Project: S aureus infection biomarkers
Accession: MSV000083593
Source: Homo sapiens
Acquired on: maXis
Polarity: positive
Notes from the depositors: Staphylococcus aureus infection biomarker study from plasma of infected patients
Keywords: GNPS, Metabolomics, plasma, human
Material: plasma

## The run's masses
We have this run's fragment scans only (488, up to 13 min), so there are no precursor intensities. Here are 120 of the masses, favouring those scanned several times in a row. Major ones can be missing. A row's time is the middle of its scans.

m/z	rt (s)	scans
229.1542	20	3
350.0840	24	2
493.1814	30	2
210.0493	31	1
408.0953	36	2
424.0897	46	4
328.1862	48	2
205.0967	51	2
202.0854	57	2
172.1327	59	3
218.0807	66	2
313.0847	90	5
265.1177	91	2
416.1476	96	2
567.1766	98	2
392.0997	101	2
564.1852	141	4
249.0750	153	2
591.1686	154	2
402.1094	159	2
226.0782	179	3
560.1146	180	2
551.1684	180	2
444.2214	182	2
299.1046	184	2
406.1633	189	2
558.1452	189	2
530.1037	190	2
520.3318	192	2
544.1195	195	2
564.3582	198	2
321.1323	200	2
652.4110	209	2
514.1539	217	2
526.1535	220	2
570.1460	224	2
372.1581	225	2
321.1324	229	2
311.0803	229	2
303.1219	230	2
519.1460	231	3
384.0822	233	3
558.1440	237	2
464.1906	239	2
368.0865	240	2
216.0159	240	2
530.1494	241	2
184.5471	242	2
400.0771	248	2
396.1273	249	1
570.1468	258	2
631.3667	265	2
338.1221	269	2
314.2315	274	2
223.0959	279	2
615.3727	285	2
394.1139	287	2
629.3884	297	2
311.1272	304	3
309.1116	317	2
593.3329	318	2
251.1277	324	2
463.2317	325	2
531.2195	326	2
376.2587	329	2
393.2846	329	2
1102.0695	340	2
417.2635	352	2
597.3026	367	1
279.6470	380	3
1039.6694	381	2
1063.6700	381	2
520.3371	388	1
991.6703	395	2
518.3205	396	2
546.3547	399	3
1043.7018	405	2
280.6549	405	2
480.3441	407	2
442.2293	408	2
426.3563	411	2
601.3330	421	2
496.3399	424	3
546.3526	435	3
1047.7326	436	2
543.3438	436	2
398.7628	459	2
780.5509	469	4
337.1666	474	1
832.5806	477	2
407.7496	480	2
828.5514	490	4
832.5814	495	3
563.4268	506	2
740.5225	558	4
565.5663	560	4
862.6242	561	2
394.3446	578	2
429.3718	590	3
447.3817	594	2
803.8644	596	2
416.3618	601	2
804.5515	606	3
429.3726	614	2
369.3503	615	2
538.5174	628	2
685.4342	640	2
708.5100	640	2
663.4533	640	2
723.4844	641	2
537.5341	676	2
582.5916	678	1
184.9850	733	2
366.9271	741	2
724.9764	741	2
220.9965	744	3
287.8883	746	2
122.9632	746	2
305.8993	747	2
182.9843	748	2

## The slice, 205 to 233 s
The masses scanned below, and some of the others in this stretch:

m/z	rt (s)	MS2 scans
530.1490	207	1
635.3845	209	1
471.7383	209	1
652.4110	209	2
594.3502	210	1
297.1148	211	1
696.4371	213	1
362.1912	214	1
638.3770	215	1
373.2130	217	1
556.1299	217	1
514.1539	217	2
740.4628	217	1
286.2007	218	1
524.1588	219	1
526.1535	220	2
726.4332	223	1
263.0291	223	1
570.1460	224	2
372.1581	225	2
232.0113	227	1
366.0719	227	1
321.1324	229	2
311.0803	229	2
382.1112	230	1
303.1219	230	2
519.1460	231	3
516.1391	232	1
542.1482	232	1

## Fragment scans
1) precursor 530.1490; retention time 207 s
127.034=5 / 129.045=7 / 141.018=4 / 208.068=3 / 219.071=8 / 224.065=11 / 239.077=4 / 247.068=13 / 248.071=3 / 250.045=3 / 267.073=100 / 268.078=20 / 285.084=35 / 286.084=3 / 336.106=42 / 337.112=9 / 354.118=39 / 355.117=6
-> Mass differences fit C6H8O6 to 354.118.

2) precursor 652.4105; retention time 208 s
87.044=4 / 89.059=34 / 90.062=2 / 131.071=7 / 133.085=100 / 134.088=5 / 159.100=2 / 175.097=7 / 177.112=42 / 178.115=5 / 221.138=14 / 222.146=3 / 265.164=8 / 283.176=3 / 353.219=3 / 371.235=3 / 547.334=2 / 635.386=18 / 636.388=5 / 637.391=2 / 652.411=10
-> Tentative: HO-PEG14-OH (C28H58O15, [M+NH4]+), C(COCCOCCOCCOCCOCCOCCOCCOCCOCCOCCOCCOCCO)OCCO, or a close isomer.
Peak assignments: m/z 87.044 C4H7O2+; m/z 89.059 C4H9O2+; m/z 133.085 C6H13O3+; m/z 175.097 C8H15O4+; m/z 177.112 C8H17O4+; m/z 221.138 C10H21O5+; m/z 635.386 C28H59O15+ (NH3 lost); m/z 652.411 precursor

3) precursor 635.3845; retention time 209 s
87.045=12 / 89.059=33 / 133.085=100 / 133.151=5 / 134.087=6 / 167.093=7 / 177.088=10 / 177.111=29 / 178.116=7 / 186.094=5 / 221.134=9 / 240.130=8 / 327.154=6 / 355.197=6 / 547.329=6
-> Elutes with scan 2, and the two masses fit one molecule, C28H58O15, as [M+NH4]+ there and [M+H]+ here. Tentatively HO-PEG14-OH, OCCOCCOCCOCCOCCOCCOCCOCCOCCOCCOCCOCCOCCOCCO (C28H58O15, [M+H]+). (p = 0.64).
Peak assignments: m/z 87.045 C4H7O2+; m/z 89.059 C4H9O2+; m/z 133.085 C6H13O3+; m/z 177.111 C8H17O4+; m/z 547.329 C24H51O13+ (C4H8O2 lost)
Structure candidates for C28H58O15 [M+H]+, most likely first: HO-PEG14-OH, OCCOCCOCCOCCOCCOCCOCCOCCOCCOCCOCCOCCOCCOCCO: 0.64; other: 0.36

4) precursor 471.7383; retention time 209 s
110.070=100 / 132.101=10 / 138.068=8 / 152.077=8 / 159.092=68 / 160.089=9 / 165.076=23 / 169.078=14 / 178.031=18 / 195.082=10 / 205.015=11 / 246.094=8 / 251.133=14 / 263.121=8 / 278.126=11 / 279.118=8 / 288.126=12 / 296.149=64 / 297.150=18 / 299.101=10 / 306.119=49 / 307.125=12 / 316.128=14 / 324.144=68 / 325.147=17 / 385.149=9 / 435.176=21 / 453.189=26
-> Small ions: 110.070 C5H8N3+. Possible markers: 110.070 (histidine immonium).

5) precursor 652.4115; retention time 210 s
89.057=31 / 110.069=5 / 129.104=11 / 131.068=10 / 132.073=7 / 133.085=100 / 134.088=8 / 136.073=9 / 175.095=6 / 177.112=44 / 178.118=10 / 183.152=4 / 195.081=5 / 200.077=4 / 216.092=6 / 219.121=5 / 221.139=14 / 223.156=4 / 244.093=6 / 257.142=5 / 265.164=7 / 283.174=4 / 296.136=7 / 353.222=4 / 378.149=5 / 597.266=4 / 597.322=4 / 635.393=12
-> [M+NH4]+ of C28H58O15, probably HO-PEG14-OH, OCCOCCOCCOCCOCCOCCOCCOCCOCCOCCOCCOCCOCCOCCO. (p = 0.80). Likely class: Organooxygen compounds.
Peak assignments: m/z 133.085 C6H13O3+ from *CCOCCOCCO; m/z 175.095 C8H15O4+; m/z 177.112 C8H17O4+ from *CCOCCOCCOCCO; m/z 200.077 C5H14NO7+; m/z 219.121 C10H19O5+; m/z 221.139 C10H21O5+ from *CCOCCOCCOCCOCCO; m/z 265.164 C12H25O6+ from *CCOCCOCCOCCOCCOCCO; m/z 283.174 C12H27O7+ from *OCCOCCOCCOCCOCCOCCO; m/z 353.222 C27H29+
Structure candidates for C28H58O15 [M+NH4]+, most likely first: HO-PEG14-OH, OCCOCCOCCOCCOCCOCCOCCOCCOCCOCCOCCOCCOCCOCCO: 0.80; other: 0.20

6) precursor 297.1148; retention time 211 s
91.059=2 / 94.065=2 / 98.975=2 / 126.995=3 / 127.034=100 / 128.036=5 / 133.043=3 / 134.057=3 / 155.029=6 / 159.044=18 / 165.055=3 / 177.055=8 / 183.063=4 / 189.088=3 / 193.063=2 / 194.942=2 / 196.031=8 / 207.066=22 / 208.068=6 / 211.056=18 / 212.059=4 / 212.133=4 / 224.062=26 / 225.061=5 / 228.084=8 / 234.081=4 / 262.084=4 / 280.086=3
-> [M+H]+ of C13H14F2N4O2; a weak lead is CC(C(N)=O)C(O)(Cn1cncn1)c1cc(F)ccc1F or something close to it. (p = 0.50).
Peak assignments: m/z 127.034 C7H5F2+; m/z 159.044 C10H7O2+; m/z 196.031 C8H4F2N3O+; m/z 207.066 C9H8FN4O+ (C4H7FO lost); m/z 211.056 C11H9F2O2+ (C2H6N4 lost); m/z 224.062 C10H8F2N3O+ (C3H7NO lost)
Structure candidates for C13H14F2N4O2 [M+H]+, most likely first: CC(C(N)=O)C(O)(Cn1cncn1)c1cc(F)ccc1F: 0.40; CC(C(N)=O)C(O)(Cn1cncn1)c1ccc(F)cc1F: 0.18; other: 0.42

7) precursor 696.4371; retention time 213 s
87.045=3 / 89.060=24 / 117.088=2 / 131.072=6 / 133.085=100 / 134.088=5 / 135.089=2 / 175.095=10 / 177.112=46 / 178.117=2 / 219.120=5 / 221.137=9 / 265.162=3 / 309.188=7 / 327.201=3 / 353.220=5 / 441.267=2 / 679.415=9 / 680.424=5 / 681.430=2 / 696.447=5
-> [M+NH4]+ of C30H62O16, probably HO-PEG15-OH, OCCOCCOCCOCCOCCOCCOCCOCCOCCOCCOCCOCCOCCOCCOCCO. (p = 0.70). Likely class: Organooxygen compounds.
Peak assignments: m/z 89.060 C4H9O2+ from *CCOCCO; m/z 133.085 C6H13O3+ from *CCOCCOCCO; m/z 175.095 C8H15O4+; m/z 177.112 C8H17O4+ from *CCOCCOCCOCCO; m/z 219.120 C10H19O5+; m/z 221.137 C10H21O5+ from *CCOCCOCCOCCOCCO; m/z 309.188 C14H29O7+ from *CCOCCOCCOCCOCCOCCOCCO
Structure candidates for C30H62O16 [M+NH4]+, most likely first: HO-PEG15-OH, OCCOCCOCCOCCOCCOCCOCCOCCOCCOCCOCCOCCOCCOCCOCCO: 0.70; other: 0.30

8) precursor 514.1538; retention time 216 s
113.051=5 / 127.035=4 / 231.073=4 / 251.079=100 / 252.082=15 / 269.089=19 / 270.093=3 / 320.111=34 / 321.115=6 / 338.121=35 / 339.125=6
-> Best ion formula, uncertain: C21H23F3N5O7+. (p = 0.59)

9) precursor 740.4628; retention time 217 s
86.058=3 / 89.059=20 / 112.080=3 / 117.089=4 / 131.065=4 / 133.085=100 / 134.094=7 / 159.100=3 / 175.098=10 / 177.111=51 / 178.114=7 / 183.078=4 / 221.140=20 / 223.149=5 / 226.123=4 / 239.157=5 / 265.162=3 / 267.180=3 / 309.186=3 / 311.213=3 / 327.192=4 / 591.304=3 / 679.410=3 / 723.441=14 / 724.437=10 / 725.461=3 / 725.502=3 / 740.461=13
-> Best ion formula, uncertain: C32H70NO17+. (p = 0.80). Likely class: Organooxygen compounds.
Peak assignments: m/z 89.059 C4H9O2+; m/z 133.085 C6H13O3+; m/z 177.111 C8H17O4+; m/z 221.140 C13H19NO2+•; m/z 327.192 C21H27O3+; m/z 740.461 precursor

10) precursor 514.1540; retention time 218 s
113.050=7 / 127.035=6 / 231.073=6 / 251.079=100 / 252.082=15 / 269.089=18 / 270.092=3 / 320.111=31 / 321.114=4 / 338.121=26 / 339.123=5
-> Best ion formula, uncertain: C21H23F3N5O7+. (p = 0.59).
Peak assignments: m/z 113.050 C5H6FN2+

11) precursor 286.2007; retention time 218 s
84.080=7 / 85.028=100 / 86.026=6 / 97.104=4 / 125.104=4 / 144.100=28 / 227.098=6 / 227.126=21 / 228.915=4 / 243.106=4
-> CAR 8:1, C15H27NO4, [M+H]+; acylcarnitine by its class-specific fragments.
Peak assignments: m/z 84.080 C5H10N+; m/z 85.028 C4H5O2+; m/z 227.126 C12H19O4+ (C3H9N lost)

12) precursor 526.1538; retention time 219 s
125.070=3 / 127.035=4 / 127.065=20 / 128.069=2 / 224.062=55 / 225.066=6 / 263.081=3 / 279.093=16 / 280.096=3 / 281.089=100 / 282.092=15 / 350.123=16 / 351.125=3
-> Likely formula C22H22F3N5O7 ([M+H]+, ion C22H23F3N5O7+). (p = 0.85).
Peak assignments: m/z 127.065 C6H8FN2+
Structure candidates for C22H22F3N5O7 [M+H]+, most likely first: CC(c1ncncc1F)C(Cn1cncn1)(OC1OC(C(=O)O)C(O)C(O)C1O)c1ccc(F)cc1F (in silico): 0.18; other: 0.82

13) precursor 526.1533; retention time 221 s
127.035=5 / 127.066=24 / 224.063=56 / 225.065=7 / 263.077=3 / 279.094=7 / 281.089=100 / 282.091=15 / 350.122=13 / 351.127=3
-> Likely formula C22H22F3N5O7 ([M+H]+, ion C22H23F3N5O7+). (p = 0.86).
Peak assignments: m/z 127.066 C6H8FN2+
Structure candidates for C22H22F3N5O7 [M+H]+, most likely first: CC(c1ncncc1F)C(Cn1cncn1)(OC1OC(C(=O)O)C(O)C(O)C1O)c1ccc(F)cc1F (in silico): 0.18; other: 0.82

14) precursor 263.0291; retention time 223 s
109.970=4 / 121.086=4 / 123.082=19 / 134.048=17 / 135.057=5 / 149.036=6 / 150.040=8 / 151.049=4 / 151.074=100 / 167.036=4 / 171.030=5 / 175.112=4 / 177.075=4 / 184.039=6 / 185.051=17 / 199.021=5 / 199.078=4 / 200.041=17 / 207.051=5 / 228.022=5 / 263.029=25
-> Ion formula C9H9F2N2O3S+; adduct and structure open. A better scan would help confirm this. Much of the strong signal is not assigned to this ion.

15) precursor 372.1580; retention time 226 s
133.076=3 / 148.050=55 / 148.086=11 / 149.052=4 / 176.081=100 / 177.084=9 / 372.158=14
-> [M+H]+ of Trazodone (C19H22ClN5O); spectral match. O=c1n(CCCN2CCN(c3cccc(Cl)c3)CC2)nc2ccccn12. Belongs to Organoheterocyclic compounds > Diazinanes.
Peak assignments: m/z 133.076 C8H9N2+; m/z 148.050 C7H6N3O+ from *Cn1nc2ccccn2c1=O; m/z 148.086 C8H10N3+; m/z 176.081 C9H10N3O+ from *CCCn1nc2ccccn2c1=O; m/z 372.158 precursor

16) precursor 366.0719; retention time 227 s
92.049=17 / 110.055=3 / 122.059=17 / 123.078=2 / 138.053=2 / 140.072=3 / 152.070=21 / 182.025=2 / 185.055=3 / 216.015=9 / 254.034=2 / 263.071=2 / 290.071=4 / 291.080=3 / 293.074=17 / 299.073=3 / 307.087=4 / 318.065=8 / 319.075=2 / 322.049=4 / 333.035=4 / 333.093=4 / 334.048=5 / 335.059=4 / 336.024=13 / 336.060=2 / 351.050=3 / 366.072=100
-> Ion formula C16H14F2N3O3S+; adduct and structure open. (p = 1.00).
Peak assignments: m/z 92.049 C6H6N+; m/z 122.059 C7H8NO+; m/z 123.078 C6H9N3+•; m/z 263.071 C12H13N3O2S+•; m/z 290.071 C14H10F2N3O2+ (C2H4OS lost); m/z 293.074 C14H14FN2O2S+ (C2FNO lost); m/z 307.087 C15H13F2N2O3+ (CHNS lost); m/z 318.065 C15H10F2N3O3+ (CH4S lost); m/z 333.035 C15H9F2N3O2S+•; m/z 336.024 C14H8F2N3O3S+ (C2H6 lost); m/z 336.060 C15H12F2N3O2S+ (CH2O lost); m/z 366.072 precursor

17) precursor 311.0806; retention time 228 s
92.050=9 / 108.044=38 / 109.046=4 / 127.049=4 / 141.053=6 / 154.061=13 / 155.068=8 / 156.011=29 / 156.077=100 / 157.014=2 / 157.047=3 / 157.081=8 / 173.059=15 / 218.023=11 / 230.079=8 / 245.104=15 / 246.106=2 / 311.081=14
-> [M+H]+ of C12H14N4O4S, probably Sulfadimethoxine, COc1cc(NS(=O)(=O)c2ccc(N)cc2)nc(OC)n1. (p = 0.79). Likely class: Benzene and substituted derivatives.
Peak assignments: m/z 92.050 C6H6N+ from *c1ccc(N)cc1; m/z 108.044 C6H6NO+; m/z 141.053 C7H9O3+; m/z 154.061 C6H8N3O2+ from *Nc1cc(OC)nc(OC)n1; m/z 156.011 C6H6NO2S+ from *S(=O)(=O)c1ccc(N)cc1; m/z 156.077 C6H10N3O2+ from *Nc1cc(OC)nc(OC)n1; m/z 218.023 C6H8N3O4S+ from *S(=O)(=O)Nc1cc(OC)nc(OC)n1; m/z 311.081 precursor
Structure candidates for C12H14N4O4S [M+H]+, most likely first: Sulfadimethoxine, COc1cc(NS(=O)(=O)c2ccc(N)cc2)nc(OC)n1: 0.79; sulphamoprine, COc1cc(OC)nc(NS(=O)(=O)c2ccc(N)cc2)n1: 0.09; Sulfadoxine, COc1ncnc(NS(=O)(=O)c2ccc(N)cc2)c1OC: 0.05; other: 0.07

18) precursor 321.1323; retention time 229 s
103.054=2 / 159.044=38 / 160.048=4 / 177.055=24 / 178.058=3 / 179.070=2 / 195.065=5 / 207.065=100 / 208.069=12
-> Neutral formula C17H20O6 ([M+H]+); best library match mycophenolic acid, SMILES COc1c(C)c2c(c(O)c1CC=C(C)CCC(=O)O)C(=O)OC2.
Peak assignments: m/z 103.054 C8H7+; m/z 159.044 C10H7O2+; m/z 177.055 C10H9O3+; m/z 179.070 C10H11O3+; m/z 195.065 C10H11O4+ from *c1c(O)c2c(c(C)c1OC)COC2=O; m/z 207.065 C11H11O4+ from *Cc1c(O)c2c(c(C)c1OC)COC2=O

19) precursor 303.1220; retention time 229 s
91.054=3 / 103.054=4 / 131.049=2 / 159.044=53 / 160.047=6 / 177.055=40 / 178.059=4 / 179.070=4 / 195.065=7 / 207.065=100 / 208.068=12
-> Elutes with scan 18, and the two masses fit one molecule, C17H20O6, as [M+H]+ there and [M+H-H2O]+ here. Tentatively mycophenolic acid, COc1c(C)c2c(c(O)c1CC=C(C)CCC(=O)O)C(=O)OC2 (C17H20O6, [M+H-H2O]+). (p = 0.55). Likely class: Isocoumarans.
Peak assignments: m/z 103.054 C8H7+; m/z 159.044 C10H7O2+; m/z 177.055 C10H9O3+; m/z 195.065 C10H11O4+; m/z 207.065 C11H11O4+ (C6H8O lost)
Structure candidates for C17H20O6 [M+H-H2O]+, most likely first: mycophenolic acid, COc1c(C)c2c(c(O)c1CC=C(C)CCC(=O)O)C(=O)OC2: 0.55; COc1c(C)c2c(c(O)c1CC=C(C)CCC(=O)O)CC(=O)O2: 0.03; other: 0.42

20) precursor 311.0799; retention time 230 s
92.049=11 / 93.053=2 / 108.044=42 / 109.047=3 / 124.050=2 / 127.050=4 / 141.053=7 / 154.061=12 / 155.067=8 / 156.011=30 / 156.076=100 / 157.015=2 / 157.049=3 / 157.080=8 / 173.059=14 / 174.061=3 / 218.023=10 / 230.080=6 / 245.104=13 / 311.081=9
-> [M+H]+ of C12H14N4O4S, probably Sulfadimethoxine, COc1cc(NS(=O)(=O)c2ccc(N)cc2)nc(OC)n1. (p = 0.79). Likely class: Benzene and substituted derivatives.
Peak assignments: m/z 92.049 C6H6N+ from *c1ccc(N)cc1; m/z 108.044 C6H6NO+; m/z 127.050 C5H7N2O2+; m/z 154.061 C6H8N3O2+ from *Nc1cc(OC)nc(OC)n1; m/z 156.011 C6H6NO2S+ from *S(=O)(=O)c1ccc(N)cc1; m/z 156.076 C6H10N3O2+ from *Nc1cc(OC)nc(OC)n1; m/z 218.023 C6H8N3O4S+ from *S(=O)(=O)Nc1cc(OC)nc(OC)n1; m/z 311.081 precursor
Structure candidates for C12H14N4O4S [M+H]+, most likely first: Sulfadimethoxine, COc1cc(NS(=O)(=O)c2ccc(N)cc2)nc(OC)n1: 0.79; sulphamoprine, COc1cc(OC)nc(NS(=O)(=O)c2ccc(N)cc2)n1: 0.09; Sulfadoxine, COc1ncnc(NS(=O)(=O)c2ccc(N)cc2)c1OC: 0.05; other: 0.07

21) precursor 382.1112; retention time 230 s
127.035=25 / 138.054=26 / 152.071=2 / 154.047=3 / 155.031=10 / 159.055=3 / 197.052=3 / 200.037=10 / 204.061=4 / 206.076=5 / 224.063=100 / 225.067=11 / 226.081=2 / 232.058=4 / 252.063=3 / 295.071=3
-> Likely formula C16H14F3N5O3 ([M+H]+, ion C16H15F3N5O3+). (p = 0.87). Likely class: Benzene and substituted derivatives.
Peak assignments: m/z 206.076 C12H10F2N+

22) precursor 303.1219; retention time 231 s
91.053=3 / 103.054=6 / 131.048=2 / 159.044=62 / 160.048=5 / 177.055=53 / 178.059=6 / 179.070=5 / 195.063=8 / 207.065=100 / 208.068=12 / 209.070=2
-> Elutes with scan 18, and the two masses fit one molecule, C17H20O6, as [M+H]+ there and [M+H-H2O]+ here. Tentatively mycophenolic acid, COc1c(C)c2c(c(O)c1CC=C(C)CCC(=O)O)C(=O)OC2 (C17H20O6, [M+H-H2O]+). (p = 0.55). Likely class: Isocoumarans.
Peak assignments: m/z 103.054 C8H7+; m/z 159.044 C10H7O2+; m/z 177.055 C10H9O3+; m/z 179.070 C10H11O3+; m/z 195.063 C10H11O4+; m/z 207.065 C11H11O4+ (C6H8O lost)
Structure candidates for C17H20O6 [M+H-H2O]+, most likely first: mycophenolic acid, COc1c(C)c2c(c(O)c1CC=C(C)CCC(=O)O)C(=O)OC2: 0.55; COc1c(C)c2c(c(O)c1CC=C(C)CCC(=O)O)CC(=O)O2: 0.03; other: 0.42

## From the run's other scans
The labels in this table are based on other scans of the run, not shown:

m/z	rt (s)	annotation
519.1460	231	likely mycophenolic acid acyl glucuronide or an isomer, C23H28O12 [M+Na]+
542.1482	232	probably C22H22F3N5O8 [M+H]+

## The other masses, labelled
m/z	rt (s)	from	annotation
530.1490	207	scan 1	no label
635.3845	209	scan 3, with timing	probably [M+H]+ of the molecule that gives 652.4110 (likely HO-PEG14-OH), usually a lab contaminant
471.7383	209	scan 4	no label
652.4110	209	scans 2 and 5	likely HO-PEG14-OH, C28H58O15 [M+NH4]+, usually a lab contaminant
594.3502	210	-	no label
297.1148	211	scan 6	tentatively CC(C(N)=O)C(O)(Cn1cncn1)c1cc(F)ccc1F or an isomer, C13H14F2N4O2 [M+H]+
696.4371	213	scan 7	likely HO-PEG15-OH, C30H62O16 [M+NH4]+, usually a lab contaminant
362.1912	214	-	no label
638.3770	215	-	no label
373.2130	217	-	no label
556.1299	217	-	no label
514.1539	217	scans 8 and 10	tentatively C21H23F3N5O7+
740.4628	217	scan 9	tentatively C32H70NO17+, in a PEG-type series, so probably a contaminant
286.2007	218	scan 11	CAR 8:1, C15H27NO4 [M+H]+
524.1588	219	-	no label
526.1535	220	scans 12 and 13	probably C22H22F3N5O7 [M+H]+
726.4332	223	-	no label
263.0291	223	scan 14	probably C9H9F2N2O3S+ (the spectrum may be mixed)
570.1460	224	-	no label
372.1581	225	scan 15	putatively Trazodone, C19H22ClN5O [M+H]+
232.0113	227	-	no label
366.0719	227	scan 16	C16H14F2N3O3S+
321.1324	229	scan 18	putatively mycophenolic acid, C17H20O6 [M+H]+
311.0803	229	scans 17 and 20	likely Sulfadimethoxine, C12H14N4O4S [M+H]+, often an added standard
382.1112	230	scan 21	probably C16H14F3N5O3 [M+H]+
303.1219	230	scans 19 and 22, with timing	probably [M+H-H2O]+ of the molecule that gives 321.1324 (putatively mycophenolic acid)
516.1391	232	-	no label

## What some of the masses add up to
- At 209 s, 2 masses probably come from one molecule, likely HO-PEG14-OH (C28H58O15), usually a lab contaminant: 652.4110 [M+NH4]+ and 635.3845 [M+H]+.
- At 229 s, 2 masses probably come from one molecule, putatively mycophenolic acid (C17H20O6): 321.1324 [M+H]+ and 303.1219 [M+H-H2O]+.